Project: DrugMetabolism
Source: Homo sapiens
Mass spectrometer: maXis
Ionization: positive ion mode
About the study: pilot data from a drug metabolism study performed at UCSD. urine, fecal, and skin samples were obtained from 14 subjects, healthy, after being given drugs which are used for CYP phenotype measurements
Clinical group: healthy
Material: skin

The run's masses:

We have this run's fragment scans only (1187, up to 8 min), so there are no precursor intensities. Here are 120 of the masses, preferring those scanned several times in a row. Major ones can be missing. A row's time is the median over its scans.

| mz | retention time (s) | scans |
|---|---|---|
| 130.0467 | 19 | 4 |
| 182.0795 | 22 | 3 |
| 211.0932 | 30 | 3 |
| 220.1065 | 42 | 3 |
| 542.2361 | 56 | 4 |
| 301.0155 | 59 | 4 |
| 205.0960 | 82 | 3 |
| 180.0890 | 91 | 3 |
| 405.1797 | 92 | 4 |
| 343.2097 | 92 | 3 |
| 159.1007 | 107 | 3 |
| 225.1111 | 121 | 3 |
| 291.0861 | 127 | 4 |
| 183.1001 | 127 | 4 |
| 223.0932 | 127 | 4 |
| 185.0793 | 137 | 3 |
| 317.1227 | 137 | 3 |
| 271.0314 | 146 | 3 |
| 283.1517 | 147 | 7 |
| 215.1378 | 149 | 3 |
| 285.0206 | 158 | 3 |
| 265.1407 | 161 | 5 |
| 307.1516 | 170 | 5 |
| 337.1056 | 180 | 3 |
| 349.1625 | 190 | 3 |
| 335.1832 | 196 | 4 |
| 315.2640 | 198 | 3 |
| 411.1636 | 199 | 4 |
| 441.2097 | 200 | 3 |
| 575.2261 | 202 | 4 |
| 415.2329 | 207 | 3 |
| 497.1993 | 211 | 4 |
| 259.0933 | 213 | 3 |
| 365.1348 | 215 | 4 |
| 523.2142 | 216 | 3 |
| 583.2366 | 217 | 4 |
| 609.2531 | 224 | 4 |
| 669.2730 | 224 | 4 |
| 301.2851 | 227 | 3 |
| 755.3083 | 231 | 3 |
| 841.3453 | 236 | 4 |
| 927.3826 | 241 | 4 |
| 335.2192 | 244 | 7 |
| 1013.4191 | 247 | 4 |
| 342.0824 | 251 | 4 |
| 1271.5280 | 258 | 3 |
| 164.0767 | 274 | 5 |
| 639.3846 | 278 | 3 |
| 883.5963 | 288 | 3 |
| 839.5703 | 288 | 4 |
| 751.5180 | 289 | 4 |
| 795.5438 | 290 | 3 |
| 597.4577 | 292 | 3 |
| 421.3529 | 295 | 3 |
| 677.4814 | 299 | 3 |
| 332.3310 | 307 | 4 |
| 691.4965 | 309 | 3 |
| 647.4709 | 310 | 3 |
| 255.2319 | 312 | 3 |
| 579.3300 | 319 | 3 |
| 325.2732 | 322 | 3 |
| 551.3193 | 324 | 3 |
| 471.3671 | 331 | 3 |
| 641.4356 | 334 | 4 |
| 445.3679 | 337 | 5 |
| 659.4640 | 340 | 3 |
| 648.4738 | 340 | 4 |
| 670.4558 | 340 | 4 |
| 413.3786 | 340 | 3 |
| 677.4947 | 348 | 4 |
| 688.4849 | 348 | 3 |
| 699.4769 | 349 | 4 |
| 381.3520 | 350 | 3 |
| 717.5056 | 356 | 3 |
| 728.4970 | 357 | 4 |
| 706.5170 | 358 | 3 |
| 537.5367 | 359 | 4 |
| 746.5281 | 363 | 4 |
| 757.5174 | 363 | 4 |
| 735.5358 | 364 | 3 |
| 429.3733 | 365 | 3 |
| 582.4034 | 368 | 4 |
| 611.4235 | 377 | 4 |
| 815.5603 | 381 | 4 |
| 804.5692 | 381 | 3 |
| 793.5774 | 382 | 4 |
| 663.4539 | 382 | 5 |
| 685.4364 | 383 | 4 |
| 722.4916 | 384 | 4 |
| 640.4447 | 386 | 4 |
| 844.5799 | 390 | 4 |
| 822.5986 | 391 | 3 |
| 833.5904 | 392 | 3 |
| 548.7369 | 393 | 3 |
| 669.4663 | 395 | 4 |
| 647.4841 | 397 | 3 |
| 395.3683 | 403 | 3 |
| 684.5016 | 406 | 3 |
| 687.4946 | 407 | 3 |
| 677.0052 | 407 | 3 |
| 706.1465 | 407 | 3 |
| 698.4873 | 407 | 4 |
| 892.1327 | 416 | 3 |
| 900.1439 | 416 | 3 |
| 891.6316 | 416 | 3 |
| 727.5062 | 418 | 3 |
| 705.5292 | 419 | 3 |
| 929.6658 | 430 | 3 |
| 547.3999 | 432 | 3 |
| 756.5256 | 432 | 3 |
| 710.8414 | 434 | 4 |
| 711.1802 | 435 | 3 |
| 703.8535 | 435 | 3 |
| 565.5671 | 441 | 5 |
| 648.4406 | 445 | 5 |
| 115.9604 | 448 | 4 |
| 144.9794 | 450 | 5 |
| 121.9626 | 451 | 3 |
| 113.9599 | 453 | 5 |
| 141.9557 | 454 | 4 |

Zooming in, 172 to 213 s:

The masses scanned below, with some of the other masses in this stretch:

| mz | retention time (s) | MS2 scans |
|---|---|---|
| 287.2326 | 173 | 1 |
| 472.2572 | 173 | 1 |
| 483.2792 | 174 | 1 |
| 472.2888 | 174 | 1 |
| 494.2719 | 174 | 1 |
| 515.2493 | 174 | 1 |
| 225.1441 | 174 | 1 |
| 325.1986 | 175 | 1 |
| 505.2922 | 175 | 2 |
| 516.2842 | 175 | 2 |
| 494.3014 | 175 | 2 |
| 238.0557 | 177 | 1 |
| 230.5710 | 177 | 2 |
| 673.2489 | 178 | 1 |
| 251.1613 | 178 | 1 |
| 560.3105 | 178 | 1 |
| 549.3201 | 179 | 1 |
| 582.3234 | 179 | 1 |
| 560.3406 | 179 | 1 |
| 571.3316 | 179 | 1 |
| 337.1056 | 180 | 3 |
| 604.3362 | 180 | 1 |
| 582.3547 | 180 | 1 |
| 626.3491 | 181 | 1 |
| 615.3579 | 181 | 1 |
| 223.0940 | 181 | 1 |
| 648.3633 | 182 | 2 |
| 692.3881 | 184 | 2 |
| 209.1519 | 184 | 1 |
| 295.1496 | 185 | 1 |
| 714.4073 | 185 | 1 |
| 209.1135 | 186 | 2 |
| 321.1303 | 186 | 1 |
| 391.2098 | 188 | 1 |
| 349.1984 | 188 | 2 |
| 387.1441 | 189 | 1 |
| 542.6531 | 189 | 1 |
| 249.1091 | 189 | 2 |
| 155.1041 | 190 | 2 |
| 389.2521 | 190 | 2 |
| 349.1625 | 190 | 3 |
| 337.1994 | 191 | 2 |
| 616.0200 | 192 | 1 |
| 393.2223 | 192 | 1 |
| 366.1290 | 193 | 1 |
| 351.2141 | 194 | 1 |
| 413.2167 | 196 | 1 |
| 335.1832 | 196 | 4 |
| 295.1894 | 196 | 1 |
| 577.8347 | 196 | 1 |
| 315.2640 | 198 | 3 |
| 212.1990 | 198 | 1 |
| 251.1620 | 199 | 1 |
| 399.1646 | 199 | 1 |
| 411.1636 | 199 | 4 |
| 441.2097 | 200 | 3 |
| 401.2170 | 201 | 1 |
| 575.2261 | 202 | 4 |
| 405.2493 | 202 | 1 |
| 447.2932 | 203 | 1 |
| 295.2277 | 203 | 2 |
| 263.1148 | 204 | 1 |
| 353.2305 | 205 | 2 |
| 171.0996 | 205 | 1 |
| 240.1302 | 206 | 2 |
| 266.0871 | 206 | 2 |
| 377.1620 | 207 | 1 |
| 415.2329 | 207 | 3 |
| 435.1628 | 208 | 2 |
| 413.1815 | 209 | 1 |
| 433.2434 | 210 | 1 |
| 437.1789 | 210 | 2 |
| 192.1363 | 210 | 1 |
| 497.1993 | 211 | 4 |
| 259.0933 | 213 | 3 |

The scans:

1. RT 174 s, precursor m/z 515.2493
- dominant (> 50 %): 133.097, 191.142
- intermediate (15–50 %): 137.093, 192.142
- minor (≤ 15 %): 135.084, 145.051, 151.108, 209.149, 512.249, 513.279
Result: Best ion formula, uncertain: C25H39O11+. A better scan would help confirm this. Some main peaks are unassigned, so the spectrum may be mixed.

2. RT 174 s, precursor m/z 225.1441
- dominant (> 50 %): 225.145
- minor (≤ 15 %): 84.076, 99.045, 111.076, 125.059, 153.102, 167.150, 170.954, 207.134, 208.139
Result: Mass differences fit H2O to 207.134. Formula candidates: C8H21N2O5+, score 0.23. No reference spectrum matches.

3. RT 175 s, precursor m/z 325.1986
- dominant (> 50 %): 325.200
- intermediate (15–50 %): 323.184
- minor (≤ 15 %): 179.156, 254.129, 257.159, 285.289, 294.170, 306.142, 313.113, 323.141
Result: Best ion formula, uncertain: C16H30NaO5+. A better scan would help confirm this.

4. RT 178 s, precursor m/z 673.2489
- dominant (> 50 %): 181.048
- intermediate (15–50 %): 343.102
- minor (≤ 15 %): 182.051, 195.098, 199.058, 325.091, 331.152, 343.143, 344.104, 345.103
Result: Best ion formula, uncertain: C34H41O14+. Class: Tannins.
Annotated peaks:
181.048 = C9H9O4+
199.058 = C9H11O5+
325.091 = C15H17O8+
331.152 = C19H23O5+
343.102 = C15H19O9+

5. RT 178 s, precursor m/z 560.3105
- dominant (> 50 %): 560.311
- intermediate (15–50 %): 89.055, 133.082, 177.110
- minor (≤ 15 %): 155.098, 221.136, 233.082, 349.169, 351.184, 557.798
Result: No confident formula. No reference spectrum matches.

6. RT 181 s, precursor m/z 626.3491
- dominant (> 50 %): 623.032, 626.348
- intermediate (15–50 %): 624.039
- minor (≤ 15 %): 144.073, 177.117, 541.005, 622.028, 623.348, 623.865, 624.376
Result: Best ion formula, uncertain: C32H52NO11+. A better scan would help confirm this. Some main peaks are unassigned, so the spectrum may be mixed.

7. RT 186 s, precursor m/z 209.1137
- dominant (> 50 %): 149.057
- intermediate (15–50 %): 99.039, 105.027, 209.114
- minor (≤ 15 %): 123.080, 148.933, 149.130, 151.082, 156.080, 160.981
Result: Best ion formula, uncertain: C10H18NaO3+. A better scan would help confirm this.
Annotated peaks:
123.080 = C8H11O+
149.057 = C7H10NaO2+
209.114 = precursor

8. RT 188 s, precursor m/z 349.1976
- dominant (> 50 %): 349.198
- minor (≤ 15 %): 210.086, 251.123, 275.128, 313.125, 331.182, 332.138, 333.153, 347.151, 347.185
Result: Best ion formula, uncertain: C20H29O5+. A better scan would help confirm this.

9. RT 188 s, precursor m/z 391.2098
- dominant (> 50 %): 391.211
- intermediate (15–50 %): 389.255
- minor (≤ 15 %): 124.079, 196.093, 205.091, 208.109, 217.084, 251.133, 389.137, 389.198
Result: Best ion formula, uncertain: C20H32NaO6+. A better scan would help confirm this.

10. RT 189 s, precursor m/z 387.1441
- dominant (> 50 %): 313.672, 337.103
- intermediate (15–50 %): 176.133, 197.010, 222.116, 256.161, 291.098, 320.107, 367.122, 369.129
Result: Best ion formula, uncertain: C21H23O7+. A better scan would help confirm this. Some main peaks are unassigned, so the spectrum may be mixed.

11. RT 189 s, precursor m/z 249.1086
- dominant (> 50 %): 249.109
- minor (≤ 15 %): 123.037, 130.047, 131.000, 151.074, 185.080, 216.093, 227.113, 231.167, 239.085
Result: The ion is C12H18NaO4+. Another ion of the same compound would help confirm this.

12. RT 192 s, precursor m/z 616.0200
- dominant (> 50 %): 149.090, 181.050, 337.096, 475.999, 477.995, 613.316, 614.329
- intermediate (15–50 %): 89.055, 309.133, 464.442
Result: Low-mass fragments fit 149.090 C5H13N2O3+. No confident formula. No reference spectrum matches.

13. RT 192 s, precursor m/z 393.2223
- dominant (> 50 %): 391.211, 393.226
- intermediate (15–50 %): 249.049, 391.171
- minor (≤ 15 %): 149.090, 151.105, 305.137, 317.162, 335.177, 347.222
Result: Low-mass fragments fit 149.090 C5H13N2O3+. No confident formula. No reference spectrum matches.

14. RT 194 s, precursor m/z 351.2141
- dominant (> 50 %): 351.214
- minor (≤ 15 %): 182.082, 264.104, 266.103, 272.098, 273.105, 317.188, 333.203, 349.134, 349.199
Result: Best ion formula, uncertain: C18H32NaO5+. A better scan would help confirm this.

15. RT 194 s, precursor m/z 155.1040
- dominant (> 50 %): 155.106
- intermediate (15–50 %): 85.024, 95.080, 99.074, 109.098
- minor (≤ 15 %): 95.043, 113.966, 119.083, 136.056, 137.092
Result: Mass differences fit 2 H2O to 119.083, CH2O2 to 109.098. No confident formula. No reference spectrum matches.

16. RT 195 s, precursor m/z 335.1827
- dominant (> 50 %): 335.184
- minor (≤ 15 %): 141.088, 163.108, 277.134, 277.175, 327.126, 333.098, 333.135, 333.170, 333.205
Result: Best ion formula, uncertain: C17H28NaO5+. Another ion of the same compound would help confirm this.

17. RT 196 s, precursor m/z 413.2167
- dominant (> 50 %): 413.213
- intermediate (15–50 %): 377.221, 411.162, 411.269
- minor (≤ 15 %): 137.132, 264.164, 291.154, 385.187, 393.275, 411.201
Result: Best ion formula, uncertain: C19H34NaO8+. Another ion of the same compound would help confirm this.

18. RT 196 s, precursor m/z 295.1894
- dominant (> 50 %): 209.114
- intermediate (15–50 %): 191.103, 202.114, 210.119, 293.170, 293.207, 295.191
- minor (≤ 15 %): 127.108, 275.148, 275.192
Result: The ion is C17H27O4+. A better scan would help confirm this.

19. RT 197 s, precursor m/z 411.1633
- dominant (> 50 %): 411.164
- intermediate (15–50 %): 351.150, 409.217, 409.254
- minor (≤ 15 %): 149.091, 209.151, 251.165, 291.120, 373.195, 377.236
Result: Best ion formula, uncertain: C18H28NaO9+. A better scan would help confirm this.

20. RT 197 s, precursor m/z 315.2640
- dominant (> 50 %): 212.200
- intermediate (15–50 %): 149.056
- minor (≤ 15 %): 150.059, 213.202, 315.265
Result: Tentatively 2-[3-(decanoylamino)propyl-dimethylazaniumyl]acetate, CCCCCCCCCC(=O)NCCC[N+](C)(C)CC(=O)[O-] (C17H34N2O3, [M+H]+).
Possible structures for C17H34N2O3 [M+H]+ (probability):
2-[3-(decanoylamino)propyl-dimethylazaniumyl]acetate, CCCCCCCCCC(=O)NCCC[N+](C)(C)CC(=O)[O-], p=0.52
other, p=0.48
Annotated peaks:
212.200 = C13H26NO+
315.265 = precursor

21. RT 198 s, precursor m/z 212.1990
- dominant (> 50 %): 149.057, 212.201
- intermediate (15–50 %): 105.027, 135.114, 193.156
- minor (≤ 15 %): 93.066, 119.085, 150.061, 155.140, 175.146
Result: Best ion formula, uncertain: C13H26NO+. May be an in-source fragment. Some main peaks are unassigned, so the spectrum may be mixed.

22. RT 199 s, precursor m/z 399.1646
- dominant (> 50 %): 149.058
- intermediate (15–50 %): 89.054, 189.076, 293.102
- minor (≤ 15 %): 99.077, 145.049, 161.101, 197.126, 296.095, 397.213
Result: C19H27O9+; most likely C19H26O9 as [M+H]+. No structure assigned. Class: Benzene and substituted derivatives. A better scan would help confirm this.
Possible structures for C19H26O9 [M+H]+ (probability):
O=C(CCC(=O)OCCOCCOC(=O)c1ccccc1)OCCOCCO (in silico), p=0.12
O=C(O)CCC(=O)OCCOCCOCCOCCOC(=O)c1ccccc1 (in silico), p=0.03
other, p=0.85
Annotated peaks:
145.049 = C6H9O4+
149.058 = C9H9O2+
189.076 = C8H13O5+
293.102 = C15H17O6+

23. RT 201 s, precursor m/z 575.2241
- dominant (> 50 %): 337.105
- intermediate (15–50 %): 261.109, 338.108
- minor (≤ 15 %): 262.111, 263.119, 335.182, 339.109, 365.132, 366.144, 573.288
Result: Best ion formula, uncertain: C31H36NaO9+.
Annotated peaks:
365.132 = C20H22NaO5+

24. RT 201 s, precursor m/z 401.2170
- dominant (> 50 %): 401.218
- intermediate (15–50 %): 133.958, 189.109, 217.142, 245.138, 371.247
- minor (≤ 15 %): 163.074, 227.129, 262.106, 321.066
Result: Best ion formula, uncertain: C20H33O8+. Another ion of the same compound would help confirm this.

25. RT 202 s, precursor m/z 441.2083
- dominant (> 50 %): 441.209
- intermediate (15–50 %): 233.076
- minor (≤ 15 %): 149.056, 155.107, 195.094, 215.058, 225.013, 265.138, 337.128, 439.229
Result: Best ion formula, uncertain: C20H34NaO9+. A better scan would help confirm this.

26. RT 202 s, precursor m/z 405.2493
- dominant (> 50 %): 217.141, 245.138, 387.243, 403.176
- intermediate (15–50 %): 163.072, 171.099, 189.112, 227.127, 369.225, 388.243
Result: Best ion formula, uncertain: C20H37O8+.
Annotated peaks:
189.112 = C9H17O4+
217.141 = C11H21O4+
227.127 = C12H19O4+
245.138 = C12H21O5+
369.225 = C20H33O6+

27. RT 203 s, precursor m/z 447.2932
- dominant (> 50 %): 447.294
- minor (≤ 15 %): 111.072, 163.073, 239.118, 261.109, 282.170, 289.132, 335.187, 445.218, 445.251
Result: Best ion formula, uncertain: C21H44NaO8+. Another ion of the same compound would help confirm this.

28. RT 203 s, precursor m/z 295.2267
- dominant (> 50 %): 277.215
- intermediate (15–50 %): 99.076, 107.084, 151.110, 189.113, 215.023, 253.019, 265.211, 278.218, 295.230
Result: Best ion formula, uncertain: C18H31O3+. Some main peaks are unassigned, so the spectrum may be mixed.

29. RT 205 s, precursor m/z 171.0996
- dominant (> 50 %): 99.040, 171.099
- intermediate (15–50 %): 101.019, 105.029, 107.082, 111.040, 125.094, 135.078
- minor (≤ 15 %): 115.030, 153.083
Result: The ion is C9H15O3+. A better scan would help confirm this. Some main peaks are unassigned, so the spectrum may be mixed.

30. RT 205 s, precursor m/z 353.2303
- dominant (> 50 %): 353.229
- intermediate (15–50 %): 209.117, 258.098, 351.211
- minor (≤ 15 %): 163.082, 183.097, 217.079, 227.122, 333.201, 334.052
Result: Best ion formula, uncertain: C20H33O5+. This spectrum alone may not be enough to confirm it.

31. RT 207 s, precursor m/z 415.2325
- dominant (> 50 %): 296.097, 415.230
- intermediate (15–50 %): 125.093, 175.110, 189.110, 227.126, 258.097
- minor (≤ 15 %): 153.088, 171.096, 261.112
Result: The ion is C21H35O8+. A better scan would help confirm this.

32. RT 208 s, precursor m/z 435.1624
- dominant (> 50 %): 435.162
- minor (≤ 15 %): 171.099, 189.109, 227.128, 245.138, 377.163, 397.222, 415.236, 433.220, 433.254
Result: Best ion formula, uncertain: C20H28NaO9+. A better scan would help confirm this.
Annotated peaks:
227.128 = C12H19O4+
245.138 = C12H21O5+
435.162 = precursor

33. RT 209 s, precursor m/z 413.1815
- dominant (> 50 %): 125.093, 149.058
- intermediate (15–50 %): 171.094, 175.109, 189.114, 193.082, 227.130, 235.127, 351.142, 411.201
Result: Best ion formula, uncertain: C20H29O9+. A better scan would help confirm this. Some main peaks are unassigned, so the spectrum may be mixed.

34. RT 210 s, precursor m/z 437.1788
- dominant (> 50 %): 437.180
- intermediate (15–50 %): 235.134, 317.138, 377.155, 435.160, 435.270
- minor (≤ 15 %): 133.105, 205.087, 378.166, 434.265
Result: Best ion formula, uncertain: C20H30NaO9+. A better scan would help confirm this.

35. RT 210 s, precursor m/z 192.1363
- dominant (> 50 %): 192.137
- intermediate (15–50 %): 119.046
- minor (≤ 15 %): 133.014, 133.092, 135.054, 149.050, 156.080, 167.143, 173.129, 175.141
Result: No confident formula. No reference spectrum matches.

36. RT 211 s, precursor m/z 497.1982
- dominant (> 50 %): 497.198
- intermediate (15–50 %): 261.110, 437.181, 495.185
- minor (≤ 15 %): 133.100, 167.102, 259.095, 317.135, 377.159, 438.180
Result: Best ion formula, uncertain: C22H34NaO11+. A better scan would help confirm this.
Annotated peaks:
167.102 = C8H16NaO2+
317.135 = C16H22NaO5+
497.198 = precursor

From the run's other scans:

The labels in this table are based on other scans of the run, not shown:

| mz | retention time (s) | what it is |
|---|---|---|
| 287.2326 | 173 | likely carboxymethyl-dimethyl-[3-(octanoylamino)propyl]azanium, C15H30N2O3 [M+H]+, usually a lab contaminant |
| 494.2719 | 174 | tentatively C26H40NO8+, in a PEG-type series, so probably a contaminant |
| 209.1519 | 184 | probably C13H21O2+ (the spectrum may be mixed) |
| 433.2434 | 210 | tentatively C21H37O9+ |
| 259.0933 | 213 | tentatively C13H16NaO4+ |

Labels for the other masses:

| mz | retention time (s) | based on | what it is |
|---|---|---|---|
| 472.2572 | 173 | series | likely a PEG-type polymer or detergent, one of a series with steps of C2H4O |
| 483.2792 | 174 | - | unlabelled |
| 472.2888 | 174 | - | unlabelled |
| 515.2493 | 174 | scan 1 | tentatively C25H39O11+ (the spectrum may be mixed) |
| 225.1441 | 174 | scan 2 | unlabelled |
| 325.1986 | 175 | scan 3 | tentatively C16H30NaO5+ |
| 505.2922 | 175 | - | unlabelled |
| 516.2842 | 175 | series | likely a PEG-type polymer or detergent, one of a series with steps of C2H4O |
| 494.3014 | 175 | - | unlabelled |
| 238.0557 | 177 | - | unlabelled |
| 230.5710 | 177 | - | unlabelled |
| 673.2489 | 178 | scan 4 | tentatively C34H41O14+ |
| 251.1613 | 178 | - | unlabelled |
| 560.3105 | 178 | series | likely a PEG-type polymer or detergent, one of a series with steps of C2H4O |
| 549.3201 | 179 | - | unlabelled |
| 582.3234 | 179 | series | likely a PEG-type polymer or detergent, one of a series with steps of C2H4O |
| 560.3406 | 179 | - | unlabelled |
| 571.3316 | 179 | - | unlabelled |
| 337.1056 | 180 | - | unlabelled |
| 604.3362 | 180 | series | likely a PEG-type polymer or detergent, one of a series with steps of C2H4O |
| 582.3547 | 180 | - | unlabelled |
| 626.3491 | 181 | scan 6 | tentatively C32H52NO11+ (the spectrum may be mixed), in a PEG-type series, so probably a contaminant |
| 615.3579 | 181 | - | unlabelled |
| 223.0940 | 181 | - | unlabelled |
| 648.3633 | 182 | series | likely a PEG-type polymer or detergent, one of a series with steps of C2H4O |
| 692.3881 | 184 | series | likely a PEG-type polymer or detergent, one of a series with steps of C2H4O |
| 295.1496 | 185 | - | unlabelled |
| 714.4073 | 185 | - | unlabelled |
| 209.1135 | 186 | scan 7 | tentatively C10H18NaO3+ |
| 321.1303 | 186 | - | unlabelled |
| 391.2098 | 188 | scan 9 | tentatively C20H32NaO6+ |
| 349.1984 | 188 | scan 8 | tentatively C20H29O5+ |
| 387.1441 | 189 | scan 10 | tentatively C21H23O7+ (the spectrum may be mixed) |
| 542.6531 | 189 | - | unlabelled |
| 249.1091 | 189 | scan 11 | probably C12H18NaO4+ |
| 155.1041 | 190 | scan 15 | unlabelled |
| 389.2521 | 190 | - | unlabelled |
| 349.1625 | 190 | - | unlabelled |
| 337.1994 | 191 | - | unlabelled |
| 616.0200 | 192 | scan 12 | unlabelled |
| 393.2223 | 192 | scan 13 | unlabelled |
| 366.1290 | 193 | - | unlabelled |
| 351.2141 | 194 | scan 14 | tentatively C18H32NaO5+ |
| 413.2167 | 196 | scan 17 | tentatively C19H34NaO8+ |
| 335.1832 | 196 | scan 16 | tentatively C17H28NaO5+ |
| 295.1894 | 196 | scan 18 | probably C17H27O4+ |
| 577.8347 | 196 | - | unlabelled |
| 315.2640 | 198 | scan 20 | tentatively 2-[3-(decanoylamino)propyl-dimethylazaniumyl]acetate, C17H34N2O3 [M+H]+, usually a lab contaminant |
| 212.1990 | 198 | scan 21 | tentatively C13H26NO+ (the spectrum may be mixed) |
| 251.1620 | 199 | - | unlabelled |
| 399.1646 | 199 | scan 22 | probably C19H26O9 [M+H]+ |
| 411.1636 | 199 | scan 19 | tentatively C18H28NaO9+ |
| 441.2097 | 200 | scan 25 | tentatively C20H34NaO9+ |
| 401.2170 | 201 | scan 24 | tentatively C20H33O8+ |
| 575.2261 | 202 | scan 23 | tentatively C31H36NaO9+ |
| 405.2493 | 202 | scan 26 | tentatively C20H37O8+ |
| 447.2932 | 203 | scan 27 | tentatively C21H44NaO8+ |
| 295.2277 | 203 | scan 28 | tentatively C18H31O3+ (the spectrum may be mixed) |
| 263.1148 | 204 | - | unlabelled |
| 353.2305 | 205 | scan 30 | tentatively C20H33O5+ |
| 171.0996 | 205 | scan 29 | probably C9H15O3+ (the spectrum may be mixed) |
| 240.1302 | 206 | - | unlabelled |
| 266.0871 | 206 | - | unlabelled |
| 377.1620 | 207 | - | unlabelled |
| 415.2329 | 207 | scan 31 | probably C21H35O8+ |
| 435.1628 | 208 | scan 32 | tentatively C20H28NaO9+ |
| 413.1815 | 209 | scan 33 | tentatively C20H29O9+ (the spectrum may be mixed) |
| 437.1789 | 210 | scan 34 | tentatively C20H30NaO9+ |
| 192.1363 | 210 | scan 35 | unlabelled |
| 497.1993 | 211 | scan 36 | tentatively C22H34NaO11+ |